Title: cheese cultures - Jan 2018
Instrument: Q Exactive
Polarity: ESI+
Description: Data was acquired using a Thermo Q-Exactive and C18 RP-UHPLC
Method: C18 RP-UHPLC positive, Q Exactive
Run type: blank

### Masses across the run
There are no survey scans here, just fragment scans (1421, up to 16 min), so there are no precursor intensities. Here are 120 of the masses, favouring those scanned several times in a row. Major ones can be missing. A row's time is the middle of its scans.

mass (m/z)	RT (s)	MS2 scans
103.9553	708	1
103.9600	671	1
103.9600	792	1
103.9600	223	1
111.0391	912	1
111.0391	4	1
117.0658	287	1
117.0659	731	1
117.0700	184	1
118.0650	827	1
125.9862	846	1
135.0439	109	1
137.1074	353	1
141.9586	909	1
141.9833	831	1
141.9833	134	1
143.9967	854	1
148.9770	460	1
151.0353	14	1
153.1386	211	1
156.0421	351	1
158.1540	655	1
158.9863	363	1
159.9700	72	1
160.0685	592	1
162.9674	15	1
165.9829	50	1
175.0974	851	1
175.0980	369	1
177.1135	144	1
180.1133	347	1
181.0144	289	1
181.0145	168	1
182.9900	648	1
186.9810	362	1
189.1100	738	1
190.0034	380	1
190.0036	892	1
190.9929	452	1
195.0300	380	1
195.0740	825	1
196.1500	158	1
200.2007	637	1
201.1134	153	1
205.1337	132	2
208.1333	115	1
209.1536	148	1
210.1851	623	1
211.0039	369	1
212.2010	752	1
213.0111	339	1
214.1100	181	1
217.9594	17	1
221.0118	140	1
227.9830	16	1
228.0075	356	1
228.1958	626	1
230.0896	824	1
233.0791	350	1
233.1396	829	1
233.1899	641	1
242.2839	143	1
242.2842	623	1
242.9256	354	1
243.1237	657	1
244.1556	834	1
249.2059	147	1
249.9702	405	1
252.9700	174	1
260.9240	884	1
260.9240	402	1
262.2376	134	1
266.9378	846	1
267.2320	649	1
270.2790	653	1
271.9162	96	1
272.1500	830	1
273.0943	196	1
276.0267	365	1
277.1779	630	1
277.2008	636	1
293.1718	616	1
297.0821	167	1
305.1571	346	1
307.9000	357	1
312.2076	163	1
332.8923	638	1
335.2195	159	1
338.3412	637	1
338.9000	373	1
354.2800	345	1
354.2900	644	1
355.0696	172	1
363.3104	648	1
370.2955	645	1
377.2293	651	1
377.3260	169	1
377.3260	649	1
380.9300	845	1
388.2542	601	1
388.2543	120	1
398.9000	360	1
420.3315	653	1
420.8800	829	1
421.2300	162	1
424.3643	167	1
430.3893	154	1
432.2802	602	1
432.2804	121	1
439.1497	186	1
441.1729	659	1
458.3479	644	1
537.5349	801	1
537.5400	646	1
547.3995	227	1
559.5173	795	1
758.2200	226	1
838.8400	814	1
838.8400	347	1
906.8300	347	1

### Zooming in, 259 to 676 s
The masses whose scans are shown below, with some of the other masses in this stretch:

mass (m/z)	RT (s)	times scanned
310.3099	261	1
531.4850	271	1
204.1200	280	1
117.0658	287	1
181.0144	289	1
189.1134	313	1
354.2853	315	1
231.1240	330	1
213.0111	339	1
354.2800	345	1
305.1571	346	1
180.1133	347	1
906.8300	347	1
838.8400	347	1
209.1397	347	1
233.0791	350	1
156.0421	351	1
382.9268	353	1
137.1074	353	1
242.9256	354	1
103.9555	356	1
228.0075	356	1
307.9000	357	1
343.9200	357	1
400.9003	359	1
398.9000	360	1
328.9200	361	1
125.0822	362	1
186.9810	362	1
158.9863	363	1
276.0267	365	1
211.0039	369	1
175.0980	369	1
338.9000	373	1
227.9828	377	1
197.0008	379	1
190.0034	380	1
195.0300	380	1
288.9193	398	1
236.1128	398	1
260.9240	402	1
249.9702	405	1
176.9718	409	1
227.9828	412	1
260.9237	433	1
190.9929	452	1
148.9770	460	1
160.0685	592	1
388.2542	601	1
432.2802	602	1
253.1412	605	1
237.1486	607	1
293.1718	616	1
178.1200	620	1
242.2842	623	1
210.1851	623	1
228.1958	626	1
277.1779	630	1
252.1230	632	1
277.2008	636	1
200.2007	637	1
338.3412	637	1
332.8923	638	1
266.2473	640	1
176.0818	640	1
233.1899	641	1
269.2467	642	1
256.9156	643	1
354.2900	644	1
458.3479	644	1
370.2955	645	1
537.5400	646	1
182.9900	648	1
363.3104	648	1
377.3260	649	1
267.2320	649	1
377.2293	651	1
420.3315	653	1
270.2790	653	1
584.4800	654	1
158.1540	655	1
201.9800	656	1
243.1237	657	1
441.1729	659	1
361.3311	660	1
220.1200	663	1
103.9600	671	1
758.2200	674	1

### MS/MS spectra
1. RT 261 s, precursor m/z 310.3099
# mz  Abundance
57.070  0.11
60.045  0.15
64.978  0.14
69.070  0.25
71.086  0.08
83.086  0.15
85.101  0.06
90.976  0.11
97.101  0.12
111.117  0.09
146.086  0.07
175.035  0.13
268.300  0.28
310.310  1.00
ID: C20H40NO+; most likely C20H39NO as [M+H]+. No structure assigned.
Ranked candidates for C20H39NO [M+H]+: N-[(Z)-octadec-9-enyl]acetamide, CCCCCCCCC=CCCCCCCCCNC(C)=O, p=34%; other, p=66%
Fragment ions: m/z 310.310 C20H40NO+ (precursor); m/z 268.300 C18H38N+ (C2H2O lost); m/z 111.117 C8H15+; m/z 97.101 C7H13+; m/z 85.101 C6H13+; m/z 83.086 C6H11+; m/z 71.086 C5H11+; m/z 69.070 C5H9+; m/z 60.045 C2H6NO+; m/z 57.070 C4H9+

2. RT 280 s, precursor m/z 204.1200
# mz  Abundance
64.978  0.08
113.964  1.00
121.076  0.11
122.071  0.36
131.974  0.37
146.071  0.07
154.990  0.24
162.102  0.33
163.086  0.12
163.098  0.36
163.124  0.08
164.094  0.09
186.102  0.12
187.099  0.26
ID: Unknown.

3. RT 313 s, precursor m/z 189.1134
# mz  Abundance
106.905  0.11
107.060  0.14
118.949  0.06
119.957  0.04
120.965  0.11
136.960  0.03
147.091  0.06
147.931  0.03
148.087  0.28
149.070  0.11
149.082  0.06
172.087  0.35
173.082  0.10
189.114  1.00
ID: The ion is C10H13N4+. This scan alone may not settle the call.
Fragment ions: m/z 189.114 C10H13N4+ (precursor); m/z 173.082 C9H9N4+ (CH4 lost); m/z 172.087 C10H10N3+ (NH3 lost); m/z 149.082 C7H9N4+ (C3H4 lost); m/z 148.087 C8H10N3+ (C2H3N lost); m/z 147.091 C9H11N2+ (CH2N2 lost); m/z 107.060 C6H7N2+ (C4H6N2 lost)

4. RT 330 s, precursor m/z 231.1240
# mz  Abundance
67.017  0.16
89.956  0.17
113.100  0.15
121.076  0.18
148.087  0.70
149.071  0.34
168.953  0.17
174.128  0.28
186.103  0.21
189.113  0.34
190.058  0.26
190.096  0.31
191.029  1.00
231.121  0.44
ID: Tentative composition C12H15N4O+. This spectrum alone may not be enough to confirm it.

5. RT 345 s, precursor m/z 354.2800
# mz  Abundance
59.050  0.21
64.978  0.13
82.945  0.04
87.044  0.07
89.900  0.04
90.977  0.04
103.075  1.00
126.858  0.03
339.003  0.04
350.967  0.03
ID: No annotation.

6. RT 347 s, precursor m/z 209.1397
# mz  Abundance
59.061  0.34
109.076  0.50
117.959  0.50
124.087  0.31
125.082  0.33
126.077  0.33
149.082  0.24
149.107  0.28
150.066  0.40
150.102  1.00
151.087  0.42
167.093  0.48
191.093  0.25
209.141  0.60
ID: The ion is C10H17N4O+. Another ion of the same compound would help confirm this.
Fragment ions: m/z 209.141 C10H17N4O+ (precursor); m/z 167.093 C7H11N4O+ (C3H6 lost); m/z 151.087 C8H11N2O+ (C2H6N2 lost); m/z 150.102 C8H12N3+ (C2H5NO lost); m/z 150.066 C7H8N3O+ (C3H9N lost); m/z 149.107 C9H13N2+ (CH4N2O lost); m/z 149.082 C7H9N4+ (C3H8O lost); m/z 125.082 C5H9N4+ (C5H8O lost); m/z 124.087 C6H10N3+ (C4H7NO lost); m/z 109.076 C6H9N2+; m/z 59.061 C2H7N2+

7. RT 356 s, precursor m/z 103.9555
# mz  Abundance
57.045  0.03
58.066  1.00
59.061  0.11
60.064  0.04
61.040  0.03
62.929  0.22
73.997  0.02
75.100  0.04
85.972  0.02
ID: Unknown.

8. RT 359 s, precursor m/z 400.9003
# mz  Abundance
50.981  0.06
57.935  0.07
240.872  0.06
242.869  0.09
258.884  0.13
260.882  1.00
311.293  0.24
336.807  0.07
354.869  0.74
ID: Likely inorganic or metal-containing ion.

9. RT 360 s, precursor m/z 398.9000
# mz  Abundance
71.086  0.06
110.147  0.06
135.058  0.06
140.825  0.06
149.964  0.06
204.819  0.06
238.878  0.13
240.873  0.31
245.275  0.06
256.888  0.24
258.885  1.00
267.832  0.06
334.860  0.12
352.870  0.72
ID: Likely inorganic or metal-containing ion.

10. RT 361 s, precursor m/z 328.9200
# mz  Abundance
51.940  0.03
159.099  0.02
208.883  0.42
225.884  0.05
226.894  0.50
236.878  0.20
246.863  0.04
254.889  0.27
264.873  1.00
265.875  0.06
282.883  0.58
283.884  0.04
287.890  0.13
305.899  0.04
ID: Likely inorganic or metal-containing ion.

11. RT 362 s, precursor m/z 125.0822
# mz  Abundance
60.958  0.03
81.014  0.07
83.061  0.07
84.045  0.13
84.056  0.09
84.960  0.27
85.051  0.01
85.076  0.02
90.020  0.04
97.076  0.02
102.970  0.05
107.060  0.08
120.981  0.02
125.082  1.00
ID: Tentative composition C5H9N4+.

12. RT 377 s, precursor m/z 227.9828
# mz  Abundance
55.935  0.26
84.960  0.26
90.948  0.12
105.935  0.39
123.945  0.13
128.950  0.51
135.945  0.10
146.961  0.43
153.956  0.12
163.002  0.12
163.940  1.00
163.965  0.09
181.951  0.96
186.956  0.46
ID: Likely inorganic or metal-containing ion.

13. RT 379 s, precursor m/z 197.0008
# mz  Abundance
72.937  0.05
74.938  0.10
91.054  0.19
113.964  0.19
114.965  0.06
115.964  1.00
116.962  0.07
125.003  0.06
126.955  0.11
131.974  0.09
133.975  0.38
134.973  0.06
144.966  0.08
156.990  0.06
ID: Likely inorganic or metal-containing ion.

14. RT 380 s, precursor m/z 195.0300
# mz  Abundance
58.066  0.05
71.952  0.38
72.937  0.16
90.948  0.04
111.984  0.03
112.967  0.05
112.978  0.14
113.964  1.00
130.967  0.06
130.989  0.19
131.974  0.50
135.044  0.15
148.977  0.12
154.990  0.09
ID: Likely inorganic or metal-containing ion.

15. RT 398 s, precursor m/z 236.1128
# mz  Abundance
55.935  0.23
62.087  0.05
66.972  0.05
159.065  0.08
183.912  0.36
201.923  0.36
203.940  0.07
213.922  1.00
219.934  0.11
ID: Likely inorganic or metal-containing ion.

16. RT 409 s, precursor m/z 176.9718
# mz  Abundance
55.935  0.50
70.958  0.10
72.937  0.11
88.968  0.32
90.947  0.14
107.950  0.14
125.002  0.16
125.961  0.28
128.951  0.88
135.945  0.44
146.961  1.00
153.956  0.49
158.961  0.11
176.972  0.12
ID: Likely inorganic or metal-containing ion.

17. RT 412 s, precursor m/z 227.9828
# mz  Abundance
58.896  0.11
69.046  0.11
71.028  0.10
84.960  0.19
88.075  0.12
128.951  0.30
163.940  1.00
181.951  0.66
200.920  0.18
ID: Likely inorganic or metal-containing ion.

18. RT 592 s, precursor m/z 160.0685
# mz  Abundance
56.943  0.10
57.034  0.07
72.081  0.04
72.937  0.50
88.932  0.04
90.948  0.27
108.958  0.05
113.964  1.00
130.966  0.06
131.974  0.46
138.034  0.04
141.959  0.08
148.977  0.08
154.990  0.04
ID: Likely inorganic or metal-containing ion.

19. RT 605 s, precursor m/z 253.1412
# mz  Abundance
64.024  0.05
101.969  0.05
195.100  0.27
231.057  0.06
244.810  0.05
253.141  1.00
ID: The ion is C12H22NaO4+.
Fragment ions: m/z 253.141 C12H22NaO4+ (precursor); m/z 195.100 C9H16NaO3+ (C3H6O lost)

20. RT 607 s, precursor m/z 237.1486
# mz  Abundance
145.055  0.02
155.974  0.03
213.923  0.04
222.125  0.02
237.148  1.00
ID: Tentative composition C14H21O3+.

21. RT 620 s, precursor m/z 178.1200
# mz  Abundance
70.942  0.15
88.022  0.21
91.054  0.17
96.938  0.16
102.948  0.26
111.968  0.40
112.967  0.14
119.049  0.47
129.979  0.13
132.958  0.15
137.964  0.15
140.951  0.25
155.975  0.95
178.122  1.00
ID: Unassigned.

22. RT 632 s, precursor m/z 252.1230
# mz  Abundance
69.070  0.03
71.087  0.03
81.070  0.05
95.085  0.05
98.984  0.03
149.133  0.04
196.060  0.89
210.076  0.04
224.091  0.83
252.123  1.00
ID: The ion is C13H18NO4+.
Fragment ions: m/z 252.123 C13H18NO4+ (precursor); m/z 224.091 C11H14NO4+ (C2H4 lost); m/z 210.076 C10H12NO4+ (C3H6 lost); m/z 196.060 C9H10NO4+ (C4H8 lost); m/z 149.133 C11H17+; m/z 95.085 C7H11+; m/z 81.070 C6H9+

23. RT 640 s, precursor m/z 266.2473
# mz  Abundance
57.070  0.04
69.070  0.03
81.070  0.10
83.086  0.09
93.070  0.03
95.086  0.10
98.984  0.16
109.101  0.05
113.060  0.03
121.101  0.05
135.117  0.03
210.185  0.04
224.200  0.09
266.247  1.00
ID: Tentative composition C17H32NO+. This scan alone may not settle the call.
Fragment ions: m/z 266.247 C17H32NO+ (precursor); m/z 210.185 C13H24NO+ (C4H8 lost); m/z 135.117 C10H15+; m/z 121.101 C9H13+; m/z 109.101 C8H13+; m/z 95.086 C7H11+; m/z 93.070 C7H9+; m/z 83.086 C6H11+; m/z 81.070 C6H9+; m/z 69.070 C5H9+; m/z 57.070 C4H9+

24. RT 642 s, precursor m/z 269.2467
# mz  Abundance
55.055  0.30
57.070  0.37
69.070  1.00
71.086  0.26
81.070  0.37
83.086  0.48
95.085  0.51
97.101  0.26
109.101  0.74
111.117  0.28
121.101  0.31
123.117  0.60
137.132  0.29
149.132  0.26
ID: C17H33O2+; most likely C17H32O2 as [M+H]+. No structure assigned.
Ranked candidates for C17H32O2 [M+H]+: CC(O)CC1C(C)(O)CCC2C(C)(C)CCCC21C, p=16%; other, p=84%
Fragment ions: m/z 137.132 C10H17+; m/z 123.117 C9H15+; m/z 121.101 C9H13+; m/z 111.117 C8H15+; m/z 109.101 C8H13+; m/z 97.101 C7H13+; m/z 95.085 C7H11+; m/z 83.086 C6H11+; m/z 81.070 C6H9+; m/z 71.086 C5H11+; m/z 69.070 C5H9+; m/z 57.070 C4H9+; m/z 55.055 C4H7+

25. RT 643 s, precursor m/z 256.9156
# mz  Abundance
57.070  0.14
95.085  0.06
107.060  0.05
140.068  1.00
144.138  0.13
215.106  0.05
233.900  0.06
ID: No confident match or formula.

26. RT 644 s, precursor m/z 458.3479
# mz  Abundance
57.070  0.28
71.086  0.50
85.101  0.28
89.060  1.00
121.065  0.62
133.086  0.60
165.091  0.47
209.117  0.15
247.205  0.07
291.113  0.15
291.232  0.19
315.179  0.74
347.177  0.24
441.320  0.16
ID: The ion is C25H48NO6+.
Fragment ions: m/z 441.320 C25H45O6+ (NH3 lost); m/z 315.179 C16H27O6+; m/z 247.205 C17H27O+; m/z 209.117 C12H17O3+; m/z 165.091 C10H13O2+; m/z 121.065 C8H9O+; m/z 85.101 C6H13+; m/z 71.086 C5H11+; m/z 57.070 C4H9+

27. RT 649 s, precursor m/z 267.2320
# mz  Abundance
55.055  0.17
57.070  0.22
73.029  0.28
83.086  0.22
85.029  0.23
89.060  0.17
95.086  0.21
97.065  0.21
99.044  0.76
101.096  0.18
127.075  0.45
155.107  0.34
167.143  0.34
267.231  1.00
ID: The ion is C17H31O2+.
Fragment ions: m/z 267.231 C17H31O2+ (precursor); m/z 167.143 C11H19O+; m/z 155.107 C9H15O2+; m/z 127.075 C7H11O2+; m/z 101.096 C6H13O+; m/z 99.044 C5H7O2+; m/z 97.065 C6H9O+; m/z 95.086 C7H11+; m/z 85.029 C4H5O2+; m/z 83.086 C6H11+; m/z 73.029 C3H5O2+; m/z 57.070 C4H9+; m/z 55.055 C4H7+

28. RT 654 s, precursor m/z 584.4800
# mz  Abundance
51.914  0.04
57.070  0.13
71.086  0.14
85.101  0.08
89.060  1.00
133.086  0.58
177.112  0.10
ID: Unassigned.

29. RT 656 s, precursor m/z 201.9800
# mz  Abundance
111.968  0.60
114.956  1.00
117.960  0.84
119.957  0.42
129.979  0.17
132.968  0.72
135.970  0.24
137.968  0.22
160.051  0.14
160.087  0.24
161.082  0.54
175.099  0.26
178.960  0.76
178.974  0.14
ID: Likely inorganic or metal-containing ion.

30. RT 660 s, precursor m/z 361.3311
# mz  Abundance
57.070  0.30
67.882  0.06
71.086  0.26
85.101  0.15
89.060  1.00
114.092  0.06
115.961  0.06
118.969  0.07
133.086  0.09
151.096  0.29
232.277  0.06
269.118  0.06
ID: [M+H]+ of C21H44O4; a weak lead is 2-[2-(2-pentadecoxyethoxy)ethoxy]ethanol, CCCCCCCCCCCCCCCOCCOCCOCCO or something close to it.
Ranked candidates for C21H44O4 [M+H]+: 2-[2-(2-pentadecoxyethoxy)ethoxy]ethanol, CCCCCCCCCCCCCCCOCCOCCOCCO, p=38%; other, p=62%
Fragment ions: m/z 151.096 C6H15O4+; m/z 85.101 C6H13+; m/z 71.086 C5H11+; m/z 57.070 C4H9+

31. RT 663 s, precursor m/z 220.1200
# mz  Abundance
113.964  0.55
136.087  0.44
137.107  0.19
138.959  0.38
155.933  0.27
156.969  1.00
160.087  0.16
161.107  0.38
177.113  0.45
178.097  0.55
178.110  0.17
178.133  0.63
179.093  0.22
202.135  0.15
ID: Tentative composition C10H14N5O+. This spectrum alone may not be enough to confirm it.

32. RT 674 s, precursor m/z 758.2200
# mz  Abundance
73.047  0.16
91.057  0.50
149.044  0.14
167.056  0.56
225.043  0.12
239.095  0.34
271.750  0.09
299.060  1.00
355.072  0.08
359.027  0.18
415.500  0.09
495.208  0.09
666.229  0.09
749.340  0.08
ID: Likely siloxane background ion.

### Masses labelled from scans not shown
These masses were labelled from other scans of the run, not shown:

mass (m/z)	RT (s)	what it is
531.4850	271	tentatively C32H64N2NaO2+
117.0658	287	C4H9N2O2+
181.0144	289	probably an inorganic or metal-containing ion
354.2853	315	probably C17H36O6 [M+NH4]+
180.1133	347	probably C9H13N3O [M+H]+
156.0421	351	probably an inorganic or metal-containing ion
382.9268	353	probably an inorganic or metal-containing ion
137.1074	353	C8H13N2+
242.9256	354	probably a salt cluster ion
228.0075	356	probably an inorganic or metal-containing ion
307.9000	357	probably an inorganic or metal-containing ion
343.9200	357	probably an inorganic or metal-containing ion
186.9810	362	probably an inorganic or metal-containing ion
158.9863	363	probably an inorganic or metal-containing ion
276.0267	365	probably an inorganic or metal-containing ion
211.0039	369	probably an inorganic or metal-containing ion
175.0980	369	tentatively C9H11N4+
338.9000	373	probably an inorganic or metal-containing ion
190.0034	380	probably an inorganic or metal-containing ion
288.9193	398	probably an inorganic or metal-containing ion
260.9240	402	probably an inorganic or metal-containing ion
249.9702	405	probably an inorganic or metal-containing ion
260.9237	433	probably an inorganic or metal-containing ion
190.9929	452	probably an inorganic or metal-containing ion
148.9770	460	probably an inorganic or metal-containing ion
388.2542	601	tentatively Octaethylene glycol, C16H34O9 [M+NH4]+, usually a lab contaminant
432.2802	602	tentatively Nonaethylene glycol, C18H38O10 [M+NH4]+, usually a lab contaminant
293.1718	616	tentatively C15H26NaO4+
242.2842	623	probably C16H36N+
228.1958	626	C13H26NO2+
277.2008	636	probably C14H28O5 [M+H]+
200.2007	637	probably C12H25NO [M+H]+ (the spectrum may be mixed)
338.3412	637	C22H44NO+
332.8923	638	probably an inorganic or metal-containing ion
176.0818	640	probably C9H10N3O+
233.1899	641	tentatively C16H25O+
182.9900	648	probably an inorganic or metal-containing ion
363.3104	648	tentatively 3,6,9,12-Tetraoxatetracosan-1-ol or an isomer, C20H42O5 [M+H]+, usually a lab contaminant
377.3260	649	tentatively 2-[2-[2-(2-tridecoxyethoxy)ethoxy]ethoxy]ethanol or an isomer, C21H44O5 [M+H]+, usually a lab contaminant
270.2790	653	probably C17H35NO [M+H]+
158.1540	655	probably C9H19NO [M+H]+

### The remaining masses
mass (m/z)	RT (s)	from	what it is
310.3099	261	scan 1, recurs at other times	probably C20H39NO [M+H]+ (perhaps background, or a peak's tail)
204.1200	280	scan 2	unknown
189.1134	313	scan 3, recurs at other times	probably C10H13N4+ (perhaps background, or a peak's tail)
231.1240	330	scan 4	tentatively C12H15N4O+
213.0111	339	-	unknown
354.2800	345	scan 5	unknown
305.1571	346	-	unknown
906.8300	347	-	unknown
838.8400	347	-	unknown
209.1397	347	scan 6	probably C10H17N4O+
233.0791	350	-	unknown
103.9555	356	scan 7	unknown
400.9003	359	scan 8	probably an inorganic or metal-containing ion
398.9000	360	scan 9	probably an inorganic or metal-containing ion
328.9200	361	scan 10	probably an inorganic or metal-containing ion
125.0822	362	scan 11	tentatively C5H9N4+
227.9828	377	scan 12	probably an inorganic or metal-containing ion
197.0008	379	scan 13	probably an inorganic or metal-containing ion
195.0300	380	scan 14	probably an inorganic or metal-containing ion
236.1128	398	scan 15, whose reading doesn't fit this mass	unknown
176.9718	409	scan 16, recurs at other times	probably an inorganic or metal-containing ion (perhaps background, or a peak's tail)
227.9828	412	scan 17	probably an inorganic or metal-containing ion
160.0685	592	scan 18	probably an inorganic or metal-containing ion
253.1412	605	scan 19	C12H22NaO4+
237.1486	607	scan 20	tentatively C14H21O3+
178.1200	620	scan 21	unknown
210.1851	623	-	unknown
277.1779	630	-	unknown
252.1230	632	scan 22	C13H18NO4+
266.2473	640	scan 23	tentatively C17H32NO+
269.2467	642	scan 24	probably C17H32O2 [M+H]+
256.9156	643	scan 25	unknown
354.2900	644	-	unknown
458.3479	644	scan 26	C25H48NO6+
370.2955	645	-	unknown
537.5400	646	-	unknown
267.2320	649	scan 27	C17H31O2+
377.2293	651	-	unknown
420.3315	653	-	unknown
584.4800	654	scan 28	unknown
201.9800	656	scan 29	probably an inorganic or metal-containing ion
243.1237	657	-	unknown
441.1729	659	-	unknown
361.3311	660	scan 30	tentatively 2-[2-(2-pentadecoxyethoxy)ethoxy]ethanol or an isomer, C21H44O4 [M+H]+, usually a lab contaminant
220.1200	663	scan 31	tentatively C10H14N5O+
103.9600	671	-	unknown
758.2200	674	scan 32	probably a siloxane background ion